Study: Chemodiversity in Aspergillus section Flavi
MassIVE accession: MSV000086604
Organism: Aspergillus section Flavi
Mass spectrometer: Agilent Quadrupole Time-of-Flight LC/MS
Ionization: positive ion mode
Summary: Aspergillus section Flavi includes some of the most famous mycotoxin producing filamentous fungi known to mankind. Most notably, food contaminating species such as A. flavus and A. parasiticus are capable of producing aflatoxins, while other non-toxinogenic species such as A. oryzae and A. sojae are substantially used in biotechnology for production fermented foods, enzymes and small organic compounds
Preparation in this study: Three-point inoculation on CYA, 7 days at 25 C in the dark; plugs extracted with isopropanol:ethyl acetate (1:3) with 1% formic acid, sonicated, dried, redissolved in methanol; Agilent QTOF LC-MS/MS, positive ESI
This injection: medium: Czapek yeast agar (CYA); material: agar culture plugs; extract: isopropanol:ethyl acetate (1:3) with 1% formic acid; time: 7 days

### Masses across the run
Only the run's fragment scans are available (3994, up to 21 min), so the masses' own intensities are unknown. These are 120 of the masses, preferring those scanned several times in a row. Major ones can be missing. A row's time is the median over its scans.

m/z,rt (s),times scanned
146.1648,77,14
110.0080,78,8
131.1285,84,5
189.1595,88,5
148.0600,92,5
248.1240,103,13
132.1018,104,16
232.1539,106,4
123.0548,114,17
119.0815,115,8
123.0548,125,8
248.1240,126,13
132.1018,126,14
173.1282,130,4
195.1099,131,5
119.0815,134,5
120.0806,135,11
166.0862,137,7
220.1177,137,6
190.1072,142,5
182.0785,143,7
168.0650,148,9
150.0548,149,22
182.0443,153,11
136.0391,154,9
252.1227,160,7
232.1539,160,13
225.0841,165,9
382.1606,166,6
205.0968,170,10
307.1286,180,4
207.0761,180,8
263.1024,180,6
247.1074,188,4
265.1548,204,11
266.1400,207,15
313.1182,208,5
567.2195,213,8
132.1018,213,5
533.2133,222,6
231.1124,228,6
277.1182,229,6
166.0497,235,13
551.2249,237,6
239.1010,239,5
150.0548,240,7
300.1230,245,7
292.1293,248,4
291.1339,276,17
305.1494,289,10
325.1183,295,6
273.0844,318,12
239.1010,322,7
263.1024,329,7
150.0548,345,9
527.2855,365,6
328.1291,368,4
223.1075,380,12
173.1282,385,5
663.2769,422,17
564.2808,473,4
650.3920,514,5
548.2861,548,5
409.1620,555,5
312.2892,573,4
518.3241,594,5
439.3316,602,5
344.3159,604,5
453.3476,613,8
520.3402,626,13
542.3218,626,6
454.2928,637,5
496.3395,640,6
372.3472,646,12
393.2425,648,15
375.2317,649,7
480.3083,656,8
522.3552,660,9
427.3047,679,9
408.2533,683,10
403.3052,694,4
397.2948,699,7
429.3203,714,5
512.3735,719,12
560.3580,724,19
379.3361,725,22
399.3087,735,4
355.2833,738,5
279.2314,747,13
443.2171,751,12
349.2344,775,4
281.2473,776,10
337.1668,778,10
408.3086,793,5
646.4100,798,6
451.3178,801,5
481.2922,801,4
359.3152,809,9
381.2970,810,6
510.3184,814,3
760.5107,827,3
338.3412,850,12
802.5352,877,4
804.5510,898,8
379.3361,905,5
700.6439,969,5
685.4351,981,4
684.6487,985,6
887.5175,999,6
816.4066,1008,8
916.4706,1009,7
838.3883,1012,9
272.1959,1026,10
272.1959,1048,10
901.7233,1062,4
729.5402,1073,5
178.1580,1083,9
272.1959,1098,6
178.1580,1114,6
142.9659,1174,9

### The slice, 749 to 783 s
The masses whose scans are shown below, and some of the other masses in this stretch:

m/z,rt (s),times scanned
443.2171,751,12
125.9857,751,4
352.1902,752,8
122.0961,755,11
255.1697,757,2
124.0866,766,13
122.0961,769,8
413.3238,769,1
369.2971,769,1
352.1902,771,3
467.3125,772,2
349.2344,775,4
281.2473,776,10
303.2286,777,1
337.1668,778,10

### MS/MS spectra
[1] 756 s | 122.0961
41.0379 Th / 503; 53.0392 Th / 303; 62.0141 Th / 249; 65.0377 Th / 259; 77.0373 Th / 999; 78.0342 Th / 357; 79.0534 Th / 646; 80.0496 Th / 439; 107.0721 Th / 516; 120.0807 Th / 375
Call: Likely formula C8H11N ([M+H]+, ion C8H12N+).
Peaks:
- 107.0721 C7H9N+•
- 80.0496 C5H6N+ (loss of C3H6)
- 79.0534 C6H7+ (loss of C2H5N)
- 78.0342 C5H4N+ (loss of C3H8)
- 65.0377 C5H5+ (loss of C3H7N)
- 53.0392 C4H5+ (loss of C4H7N)
- 41.0379 C3H5+ (loss of C5H7N)
Candidates for C8H11N [M+H]+, with the chance of each:
- 2,4,6-Trimethylpyridine, Cc1cc(C)nc(C)c1 0.16
- 2,3,5-Trimethylpyridine, Cc1cnc(C)c(C)c1 0.09
- 2,3,6-trimethylpyridine, Cc1ccc(C)c(C)n1 0.09
- 2,4,5-trimethylpyridine, Cc1cc(C)c(C)cn1 0.03
- not listed 0.63

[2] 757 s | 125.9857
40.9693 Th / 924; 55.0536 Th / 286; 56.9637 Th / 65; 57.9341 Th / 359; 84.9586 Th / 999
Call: Reads as inorganic or metal-containing ion. A better scan would help confirm this.

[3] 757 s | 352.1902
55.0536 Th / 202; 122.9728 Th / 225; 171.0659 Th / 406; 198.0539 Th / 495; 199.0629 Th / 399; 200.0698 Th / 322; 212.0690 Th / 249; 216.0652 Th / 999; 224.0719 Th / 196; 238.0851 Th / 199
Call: Ion formula probably C22H26NO3+.
Peaks:
- 238.0851 C15H12NO2+
- 216.0652 C12H10NO3+
- 212.0690 C13H10NO2+
- 200.0698 C12H10NO2+
- 199.0629 C12H9NO2+•
- 198.0539 C12H8NO2+
- 55.0536 C4H7+

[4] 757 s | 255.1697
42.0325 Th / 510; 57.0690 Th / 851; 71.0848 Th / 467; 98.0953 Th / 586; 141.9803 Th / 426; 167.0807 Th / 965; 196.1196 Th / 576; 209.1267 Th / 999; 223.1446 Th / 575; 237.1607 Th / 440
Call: Ion formula probably C13H23N2O3+.
Peaks:
- 223.1446 C12H19N2O2+ (loss of CH4O)
- 209.1267 C11H17N2O2+ (loss of C2H6O)
- 196.1196 C10H16N2O2+•
- 167.0807 C8H11N2O2+ (loss of C5H12O)
- 98.0953 C6H12N+
- 71.0848 C5H11+
- 57.0690 C4H9+

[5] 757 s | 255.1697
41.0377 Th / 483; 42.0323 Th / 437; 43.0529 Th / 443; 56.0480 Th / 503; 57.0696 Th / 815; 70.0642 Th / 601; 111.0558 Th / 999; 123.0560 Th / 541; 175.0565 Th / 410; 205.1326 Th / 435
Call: Ion formula probably C13H23N2O3+.

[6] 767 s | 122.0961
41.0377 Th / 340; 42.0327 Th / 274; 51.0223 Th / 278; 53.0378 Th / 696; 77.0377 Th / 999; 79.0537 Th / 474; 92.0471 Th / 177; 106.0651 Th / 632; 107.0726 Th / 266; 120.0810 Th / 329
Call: The ion is C8H12N+. Likely class: Pyridines and derivatives.
Peaks:
- 107.0726 C7H9N+•
- 106.0651 C7H8N+ (loss of CH4)
- 79.0537 C6H7+ (loss of C2H5N)
- 77.0377 C6H5+ (loss of C2H7N)
- 53.0378 C4H5+ (loss of C4H7N)
- 51.0223 C4H3+ (loss of C4H9N)
- 41.0377 C3H5+ (loss of C5H7N)

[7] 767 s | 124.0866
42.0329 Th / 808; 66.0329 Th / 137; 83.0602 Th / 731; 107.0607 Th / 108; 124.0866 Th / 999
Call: The ion is C6H10N3+.
Peaks:
- 124.0866 C6H10N3+ (precursor)
- 107.0607 C6H7N2+ (loss of NH3)
- 83.0602 C4H7N2+ (loss of C2H3N)
- 66.0329 C4H4N+ (loss of C2H6N2)
- 42.0329 C2H4N+ (loss of C4H6N2)

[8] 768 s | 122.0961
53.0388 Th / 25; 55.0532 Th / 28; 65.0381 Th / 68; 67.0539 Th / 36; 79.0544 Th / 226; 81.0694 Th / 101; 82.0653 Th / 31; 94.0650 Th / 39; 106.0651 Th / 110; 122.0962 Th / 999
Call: The ion is C8H12N+. Likely class: Pyridines and derivatives.
Peaks:
- 122.0962 C8H12N+ (precursor)
- 106.0651 C7H8N+ (loss of CH4)
- 94.0650 C6H8N+ (loss of C2H4)
- 82.0653 C5H8N+ (loss of C3H4)
- 81.0694 C6H9+ (loss of C2H3N)
- 79.0544 C6H7+ (loss of C2H5N)
- 67.0539 C5H7+ (loss of C3H5N)
- 65.0381 C5H5+ (loss of C3H7N)
- 55.0532 C4H7+ (loss of C4H5N)
- 53.0388 C4H5+ (loss of C4H7N)

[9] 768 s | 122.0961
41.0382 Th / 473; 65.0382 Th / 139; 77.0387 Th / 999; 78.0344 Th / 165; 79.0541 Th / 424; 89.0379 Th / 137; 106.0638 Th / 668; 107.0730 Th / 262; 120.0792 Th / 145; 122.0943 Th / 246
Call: Likely formula C8H11N ([M+H]+, ion C8H12N+). Likely class: Pyridines and derivatives.
Peaks:
- 107.0730 C7H9N+•
- 79.0541 C6H7+ (loss of C2H5N)
- 78.0344 C5H4N+ (loss of C3H8)
- 77.0387 C6H5+ (loss of C2H7N)
- 65.0382 C5H5+ (loss of C3H7N)
- 41.0382 C3H5+ (loss of C5H7N)
Candidates for C8H11N [M+H]+, with the chance of each:
- 2,4,6-Trimethylpyridine, Cc1cc(C)nc(C)c1 0.28
- 2,3,6-trimethylpyridine, Cc1ccc(C)c(C)n1 0.06
- 2,3,5-Trimethylpyridine, Cc1cnc(C)c(C)c1 0.04
- not listed 0.62

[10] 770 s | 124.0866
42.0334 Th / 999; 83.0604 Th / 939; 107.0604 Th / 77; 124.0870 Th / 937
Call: The ion is C6H10N3+.
Peaks:
- 124.0870 C6H10N3+ (precursor)
- 107.0604 C6H7N2+ (loss of NH3)
- 83.0604 C4H7N2+ (loss of C2H3N)
- 42.0334 C2H4N+ (loss of C4H6N2)

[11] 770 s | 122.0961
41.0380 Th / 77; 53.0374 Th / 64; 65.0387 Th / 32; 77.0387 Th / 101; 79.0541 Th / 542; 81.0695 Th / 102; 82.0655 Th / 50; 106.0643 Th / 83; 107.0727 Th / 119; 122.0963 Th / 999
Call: Likely formula C8H11N ([M+H]+, ion C8H12N+).
Peaks:
- 122.0963 C8H12N+ (precursor)
- 107.0727 C7H9N+•
- 106.0643 C7H8N+ (loss of CH4)
- 82.0655 C5H8N+ (loss of C3H4)
- 81.0695 C6H9+ (loss of C2H3N)
- 79.0541 C6H7+ (loss of C2H5N)
- 77.0387 C6H5+ (loss of C2H7N)
- 65.0387 C5H5+ (loss of C3H7N)
- 41.0380 C3H5+ (loss of C5H7N)
Candidates for C8H11N [M+H]+, with the chance of each:
- 2,4,6-Trimethylpyridine, Cc1cc(C)nc(C)c1 0.48
- 2,3,6-trimethylpyridine, Cc1ccc(C)c(C)n1 0.06
- not listed 0.46

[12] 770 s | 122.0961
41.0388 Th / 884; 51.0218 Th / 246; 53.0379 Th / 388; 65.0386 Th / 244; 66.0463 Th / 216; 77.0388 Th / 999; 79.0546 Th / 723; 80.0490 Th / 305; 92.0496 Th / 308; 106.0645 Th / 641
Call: Likely formula C8H11N ([M+H]+, ion C8H12N+).
Peaks:
- 106.0645 C7H8N+ (loss of CH4)
- 92.0496 C6H6N+ (loss of C2H6)
- 80.0490 C5H6N+ (loss of C3H6)
- 79.0546 C6H7+ (loss of C2H5N)
- 77.0388 C6H5+ (loss of C2H7N)
- 65.0386 C5H5+ (loss of C3H7N)
- 53.0379 C4H5+ (loss of C4H7N)
- 51.0218 C4H3+ (loss of C4H9N)
- 41.0388 C3H5+ (loss of C5H7N)
Candidates for C8H11N [M+H]+, with the chance of each:
- 2,4,6-Trimethylpyridine, Cc1cc(C)nc(C)c1 0.28
- 2,3,6-trimethylpyridine, Cc1ccc(C)c(C)n1 0.06
- 2,3,5-Trimethylpyridine, Cc1cnc(C)c(C)c1 0.04
- not listed 0.62

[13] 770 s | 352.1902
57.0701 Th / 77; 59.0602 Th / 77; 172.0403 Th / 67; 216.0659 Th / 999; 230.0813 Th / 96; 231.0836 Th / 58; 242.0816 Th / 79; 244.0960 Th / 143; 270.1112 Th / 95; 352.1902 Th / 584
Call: The ion is C22H26NO3+.
Peaks:
- 352.1902 C22H26NO3+ (precursor)
- 270.1112 C16H16NO3+ (loss of C6H10)
- 244.0960 C14H14NO3+
- 242.0816 C14H12NO3+
- 230.0813 C13H12NO3+
- 216.0659 C12H10NO3+
- 57.0701 C4H9+

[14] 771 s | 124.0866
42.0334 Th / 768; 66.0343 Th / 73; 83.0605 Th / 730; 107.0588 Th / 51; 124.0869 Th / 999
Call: The ion is C6H10N3+.
Peaks:
- 124.0869 C6H10N3+ (precursor)
- 83.0605 C4H7N2+ (loss of C2H3N)
- 66.0343 C4H4N+ (loss of C2H6N2)
- 42.0334 C2H4N+ (loss of C4H6N2)

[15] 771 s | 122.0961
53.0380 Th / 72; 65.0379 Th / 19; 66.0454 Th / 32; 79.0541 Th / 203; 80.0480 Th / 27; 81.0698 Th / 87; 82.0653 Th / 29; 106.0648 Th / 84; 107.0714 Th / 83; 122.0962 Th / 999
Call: The ion is C8H12N+. Likely class: Pyridines and derivatives.
Peaks:
- 122.0962 C8H12N+ (precursor)
- 106.0648 C7H8N+ (loss of CH4)
- 82.0653 C5H8N+ (loss of C3H4)
- 81.0698 C6H9+ (loss of C2H3N)
- 79.0541 C6H7+ (loss of C2H5N)
- 65.0379 C5H5+ (loss of C3H7N)
- 53.0380 C4H5+ (loss of C4H7N)

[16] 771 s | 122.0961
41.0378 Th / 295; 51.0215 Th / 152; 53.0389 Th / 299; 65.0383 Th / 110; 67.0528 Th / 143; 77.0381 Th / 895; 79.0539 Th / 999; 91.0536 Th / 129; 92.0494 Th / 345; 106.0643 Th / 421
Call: Likely formula C8H11N ([M+H]+, ion C8H12N+).
Peaks:
- 106.0643 C7H8N+ (loss of CH4)
- 92.0494 C6H6N+ (loss of C2H6)
- 91.0536 C7H7+ (loss of CH5N)
- 79.0539 C6H7+ (loss of C2H5N)
- 77.0381 C6H5+ (loss of C2H7N)
- 65.0383 C5H5+ (loss of C3H7N)
- 53.0389 C4H5+ (loss of C4H7N)
- 41.0378 C3H5+ (loss of C5H7N)
Candidates for C8H11N [M+H]+, with the chance of each:
- 2,4,6-Trimethylpyridine, Cc1cc(C)nc(C)c1 0.28
- 2,3,6-trimethylpyridine, Cc1ccc(C)c(C)n1 0.06
- 2,3,5-Trimethylpyridine, Cc1cnc(C)c(C)c1 0.04
- not listed 0.62

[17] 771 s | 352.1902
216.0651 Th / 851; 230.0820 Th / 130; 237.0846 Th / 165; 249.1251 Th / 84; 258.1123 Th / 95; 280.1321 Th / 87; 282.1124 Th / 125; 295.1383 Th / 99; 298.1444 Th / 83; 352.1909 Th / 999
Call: The ion is C22H26NO3+.
Peaks:
- 352.1909 C22H26NO3+ (precursor)
- 298.1444 C18H20NO3+ (loss of C4H6)
- 282.1124 C17H16NO3+ (loss of C5H10)
- 280.1321 C18H18NO2+ (loss of C4H8O)
- 258.1123 C15H16NO3+ (loss of C7H10)
- 216.0651 C12H10NO3+

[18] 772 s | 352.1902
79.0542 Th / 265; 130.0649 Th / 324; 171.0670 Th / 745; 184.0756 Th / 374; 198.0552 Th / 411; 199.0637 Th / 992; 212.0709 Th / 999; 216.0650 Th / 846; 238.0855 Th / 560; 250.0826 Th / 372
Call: Low-mass fragments fit 130.0649 C9H8N+, 79.0542 C6H7+.

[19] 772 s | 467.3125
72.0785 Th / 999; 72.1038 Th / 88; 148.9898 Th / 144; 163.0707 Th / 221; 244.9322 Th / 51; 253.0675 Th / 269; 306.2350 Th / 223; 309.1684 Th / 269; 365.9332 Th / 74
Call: The ion is C28H44NaO4+. This ion alone may not settle the call. Much of the strong signal is not assigned to this ion.

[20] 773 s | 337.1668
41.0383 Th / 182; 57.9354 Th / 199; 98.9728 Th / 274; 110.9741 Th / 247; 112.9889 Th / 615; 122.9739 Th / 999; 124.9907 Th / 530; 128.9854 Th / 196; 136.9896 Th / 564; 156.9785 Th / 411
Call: Ranked ion formulas (unconfirmed): C18H26ClN2O2+, score 0.14. Low-mass fragments fit 41.0383 C3H5+.

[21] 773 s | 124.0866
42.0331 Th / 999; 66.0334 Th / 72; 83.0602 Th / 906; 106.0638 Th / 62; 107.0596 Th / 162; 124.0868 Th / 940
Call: The ion is C6H10N3+.
Peaks:
- 124.0868 C6H10N3+ (precursor)
- 107.0596 C6H7N2+ (loss of NH3)
- 83.0602 C4H7N2+ (loss of C2H3N)
- 66.0334 C4H4N+ (loss of C2H6N2)
- 42.0331 C2H4N+ (loss of C4H6N2)

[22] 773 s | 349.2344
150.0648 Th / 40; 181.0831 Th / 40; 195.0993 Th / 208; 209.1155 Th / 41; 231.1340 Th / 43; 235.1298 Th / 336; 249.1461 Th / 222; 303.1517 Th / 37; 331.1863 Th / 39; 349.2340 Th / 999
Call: Ion formula probably C19H34NaO4+. This ion alone may not settle the call.
Peaks:
- 349.2340 C19H34NaO4+ (precursor)
- 249.1461 C13H22NaO3+
- 235.1298 C12H20NaO3+
- 231.1340 C13H20NaO2+
- 195.0993 C9H16NaO3+
- 181.0831 C8H14NaO3+

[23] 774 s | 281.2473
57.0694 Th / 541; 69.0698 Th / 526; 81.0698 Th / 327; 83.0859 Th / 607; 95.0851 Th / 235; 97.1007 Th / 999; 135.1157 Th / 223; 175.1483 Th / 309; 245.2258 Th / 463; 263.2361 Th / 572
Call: Level 3: C18H32O2 | [M+H]+ | FA 18:2 or isomer.
Peaks:
- 263.2361 C18H31O+ (loss of H2O)
- 245.2258 C18H29+ (loss of 2 H2O)
- 135.1157 C10H15+
- 97.1007 C7H13+
- 95.0851 C7H11+
- 83.0859 C6H11+
- 81.0698 C6H9+
- 69.0698 C5H9+
- 57.0694 C4H9+

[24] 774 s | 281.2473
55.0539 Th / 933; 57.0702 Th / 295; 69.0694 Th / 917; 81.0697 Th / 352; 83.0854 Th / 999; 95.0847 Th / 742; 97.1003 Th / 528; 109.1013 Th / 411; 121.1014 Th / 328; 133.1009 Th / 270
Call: The ion is C18H33O2+. Likely class: Fatty Acyls.
Peaks:
- 133.1009 C10H13+
- 121.1014 C9H13+
- 109.1013 C8H13+
- 97.1003 C7H13+
- 95.0847 C7H11+
- 83.0854 C6H11+
- 81.0697 C6H9+
- 69.0694 C5H9+
- 57.0702 C4H9+
- 55.0539 C4H7+

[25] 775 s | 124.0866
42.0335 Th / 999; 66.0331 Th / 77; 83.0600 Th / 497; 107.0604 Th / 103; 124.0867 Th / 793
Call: The ion is C6H10N3+.
Peaks:
- 124.0867 C6H10N3+ (precursor)
- 107.0604 C6H7N2+ (loss of NH3)
- 83.0600 C4H7N2+ (loss of C2H3N)
- 66.0331 C4H4N+ (loss of C2H6N2)
- 42.0335 C2H4N+ (loss of C4H6N2)

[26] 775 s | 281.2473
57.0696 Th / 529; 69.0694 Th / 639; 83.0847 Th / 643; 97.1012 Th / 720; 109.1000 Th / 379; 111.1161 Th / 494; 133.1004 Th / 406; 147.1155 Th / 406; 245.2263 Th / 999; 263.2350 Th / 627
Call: The ion is C18H33O2+. Likely class: Fatty Acyls.
Peaks:
- 263.2350 C18H31O+ (loss of H2O)
- 245.2263 C18H29+ (loss of 2 H2O)
- 147.1155 C11H15+
- 133.1004 C10H13+
- 111.1161 C8H15+
- 109.1000 C8H13+
- 97.1012 C7H13+
- 83.0847 C6H11+
- 69.0694 C5H9+
- 57.0696 C4H9+

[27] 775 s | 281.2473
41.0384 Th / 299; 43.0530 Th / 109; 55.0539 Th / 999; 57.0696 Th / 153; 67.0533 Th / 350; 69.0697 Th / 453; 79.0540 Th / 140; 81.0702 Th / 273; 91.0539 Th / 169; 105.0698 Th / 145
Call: A weak lead: FA 18:2, C18H32O2, [M+H]+.
Peaks:
- 105.0698 C8H9+
- 91.0539 C7H7+
- 81.0702 C6H9+
- 79.0540 C6H7+
- 69.0697 C5H9+
- 67.0533 C5H7+
- 57.0696 C4H9+
- 55.0539 C4H7+
- 41.0384 C3H5+

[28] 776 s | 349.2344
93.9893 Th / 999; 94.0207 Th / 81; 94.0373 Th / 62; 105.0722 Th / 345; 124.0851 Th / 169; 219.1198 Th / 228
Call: Ion formula probably C19H34NaO4+. This ion alone may not settle the call. Much of the strong signal is not assigned to this ion.

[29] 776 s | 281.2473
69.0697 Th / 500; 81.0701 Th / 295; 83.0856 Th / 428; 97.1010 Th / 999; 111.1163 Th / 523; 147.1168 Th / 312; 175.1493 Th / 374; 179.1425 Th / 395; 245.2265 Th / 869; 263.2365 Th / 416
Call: Ion formula probably C18H33O2+.
Peaks:
- 263.2365 C18H31O+ (loss of H2O)
- 245.2265 C18H29+ (loss of 2 H2O)
- 179.1425 C12H19O+
- 147.1168 C11H15+
- 111.1163 C8H15+
- 97.1010 C7H13+
- 83.0856 C6H11+
- 81.0701 C6H9+
- 69.0697 C5H9+

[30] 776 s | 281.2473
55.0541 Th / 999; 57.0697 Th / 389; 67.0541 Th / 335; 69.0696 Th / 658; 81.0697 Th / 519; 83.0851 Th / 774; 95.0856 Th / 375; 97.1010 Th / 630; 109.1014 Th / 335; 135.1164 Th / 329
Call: The ion is C18H33O2+. Likely class: Fatty Acyls.
Peaks:
- 135.1164 C10H15+
- 109.1014 C8H13+
- 97.1010 C7H13+
- 95.0856 C7H11+
- 83.0851 C6H11+
- 81.0697 C6H9+
- 69.0696 C5H9+
- 67.0541 C5H7+
- 57.0697 C4H9+
- 55.0541 C4H7+

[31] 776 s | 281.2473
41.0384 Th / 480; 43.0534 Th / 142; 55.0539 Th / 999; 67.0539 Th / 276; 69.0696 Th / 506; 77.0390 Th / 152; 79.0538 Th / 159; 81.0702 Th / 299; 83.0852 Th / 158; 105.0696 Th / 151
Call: A weak lead: FA 18:2, C18H32O2, [M+H]+.
Peaks:
- 105.0696 C8H9+
- 83.0852 C6H11+
- 81.0702 C6H9+
- 79.0538 C6H7+
- 77.0390 C6H5+
- 69.0696 C5H9+
- 67.0539 C5H7+
- 55.0539 C4H7+
- 43.0534 C3H7+
- 41.0384 C3H5+

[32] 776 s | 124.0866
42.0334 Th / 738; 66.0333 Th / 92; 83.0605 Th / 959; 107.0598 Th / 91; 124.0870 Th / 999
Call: The ion is C6H10N3+.
Peaks:
- 124.0870 C6H10N3+ (precursor)
- 107.0598 C6H7N2+ (loss of NH3)
- 83.0605 C4H7N2+ (loss of C2H3N)
- 66.0333 C4H4N+ (loss of C2H6N2)
- 42.0334 C2H4N+ (loss of C4H6N2)

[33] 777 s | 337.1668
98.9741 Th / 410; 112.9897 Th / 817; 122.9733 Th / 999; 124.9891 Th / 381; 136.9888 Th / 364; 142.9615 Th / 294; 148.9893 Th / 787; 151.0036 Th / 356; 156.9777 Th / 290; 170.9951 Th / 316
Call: No confident match or formula.

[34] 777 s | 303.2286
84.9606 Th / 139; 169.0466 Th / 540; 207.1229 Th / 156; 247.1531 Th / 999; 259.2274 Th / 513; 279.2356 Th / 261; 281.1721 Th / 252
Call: Appears at about the same time as scan 23, and the two masses fit one molecule, C18H32O2, as [M+H]+ there and [M+Na]+ here. The ion is then C18H32NaO2+.

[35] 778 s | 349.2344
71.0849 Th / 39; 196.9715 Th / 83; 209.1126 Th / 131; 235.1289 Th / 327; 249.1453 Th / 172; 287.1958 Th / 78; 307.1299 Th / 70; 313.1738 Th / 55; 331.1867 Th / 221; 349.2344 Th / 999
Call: Ion formula probably C19H34NaO4+. This ion alone may not settle the call.
Peaks:
- 349.2344 C19H34NaO4+ (precursor)
- 287.1958 C17H28NaO2+ (loss of C2H6O2)
- 249.1453 C13H22NaO3+
- 235.1289 C12H20NaO3+
- 71.0849 C5H11+

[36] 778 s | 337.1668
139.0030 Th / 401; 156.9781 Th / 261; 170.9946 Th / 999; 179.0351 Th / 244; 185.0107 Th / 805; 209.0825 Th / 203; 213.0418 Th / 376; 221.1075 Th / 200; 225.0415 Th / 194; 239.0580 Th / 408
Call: Ranked ion formulas (unconfirmed): C18H26ClN2O2+, score 0.17.

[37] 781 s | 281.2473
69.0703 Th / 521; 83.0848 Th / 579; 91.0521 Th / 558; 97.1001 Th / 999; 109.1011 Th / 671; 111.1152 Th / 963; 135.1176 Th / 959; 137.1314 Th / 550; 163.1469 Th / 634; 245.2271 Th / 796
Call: The ion is C18H33O2+.
Peaks:
- 245.2271 C18H29+ (loss of 2 H2O)
- 163.1469 C12H19+
- 137.1314 C10H17+
- 109.1011 C8H13+
- 97.1001 C7H13+
- 83.0848 C6H11+
- 69.0703 C5H9+

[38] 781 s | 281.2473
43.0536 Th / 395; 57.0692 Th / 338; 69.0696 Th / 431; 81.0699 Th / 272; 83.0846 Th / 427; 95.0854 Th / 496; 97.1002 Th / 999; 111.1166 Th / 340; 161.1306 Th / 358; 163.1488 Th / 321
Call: The ion is C18H33O2+.
Peaks:
- 111.1166 C8H15+
- 97.1002 C7H13+
- 95.0854 C7H11+
- 83.0846 C6H11+
- 81.0699 C6H9+
- 69.0696 C5H9+
- 57.0692 C4H9+
- 43.0536 C3H7+

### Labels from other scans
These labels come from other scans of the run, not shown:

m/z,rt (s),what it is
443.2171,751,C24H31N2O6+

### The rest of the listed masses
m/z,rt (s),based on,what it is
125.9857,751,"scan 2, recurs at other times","probably an inorganic or metal-containing ion (perhaps background, or a peak's tail)"
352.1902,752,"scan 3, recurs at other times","tentatively C22H26NO3+ (perhaps background, or a peak's tail)"
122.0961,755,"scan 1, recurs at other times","probably C8H11N [M+H]+ (perhaps background, or a peak's tail)"
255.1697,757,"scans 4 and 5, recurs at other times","tentatively C13H23N2O3+ (perhaps background, or a peak's tail)"
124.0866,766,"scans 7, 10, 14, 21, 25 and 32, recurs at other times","C6H10N3+ (perhaps background, or a peak's tail)"
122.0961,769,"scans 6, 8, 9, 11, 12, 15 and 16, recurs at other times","probably C8H11N [M+H]+ (perhaps background, or a peak's tail)"
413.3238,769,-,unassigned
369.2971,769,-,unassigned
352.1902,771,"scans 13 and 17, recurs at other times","C22H26NO3+ (perhaps background, or a peak's tail)"
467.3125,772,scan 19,probably C28H44NaO4+ (the spectrum may be mixed)
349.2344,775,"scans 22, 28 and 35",tentatively C19H34NaO4+
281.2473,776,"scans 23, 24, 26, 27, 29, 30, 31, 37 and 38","tentatively FA 18:2 or an isomer, C18H32O2 [M+H]+"
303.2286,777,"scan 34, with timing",probably [M+Na]+ of the molecule that gives 281.2473 (tentatively FA 18:2 or an isomer)
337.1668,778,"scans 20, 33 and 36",unassigned

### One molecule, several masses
- At 776 s, 2 masses probably come from one molecule, tentatively FA 18:2 or an isomer (C18H32O2): 281.2473 [M+H]+ and 303.2286 [M+Na]+.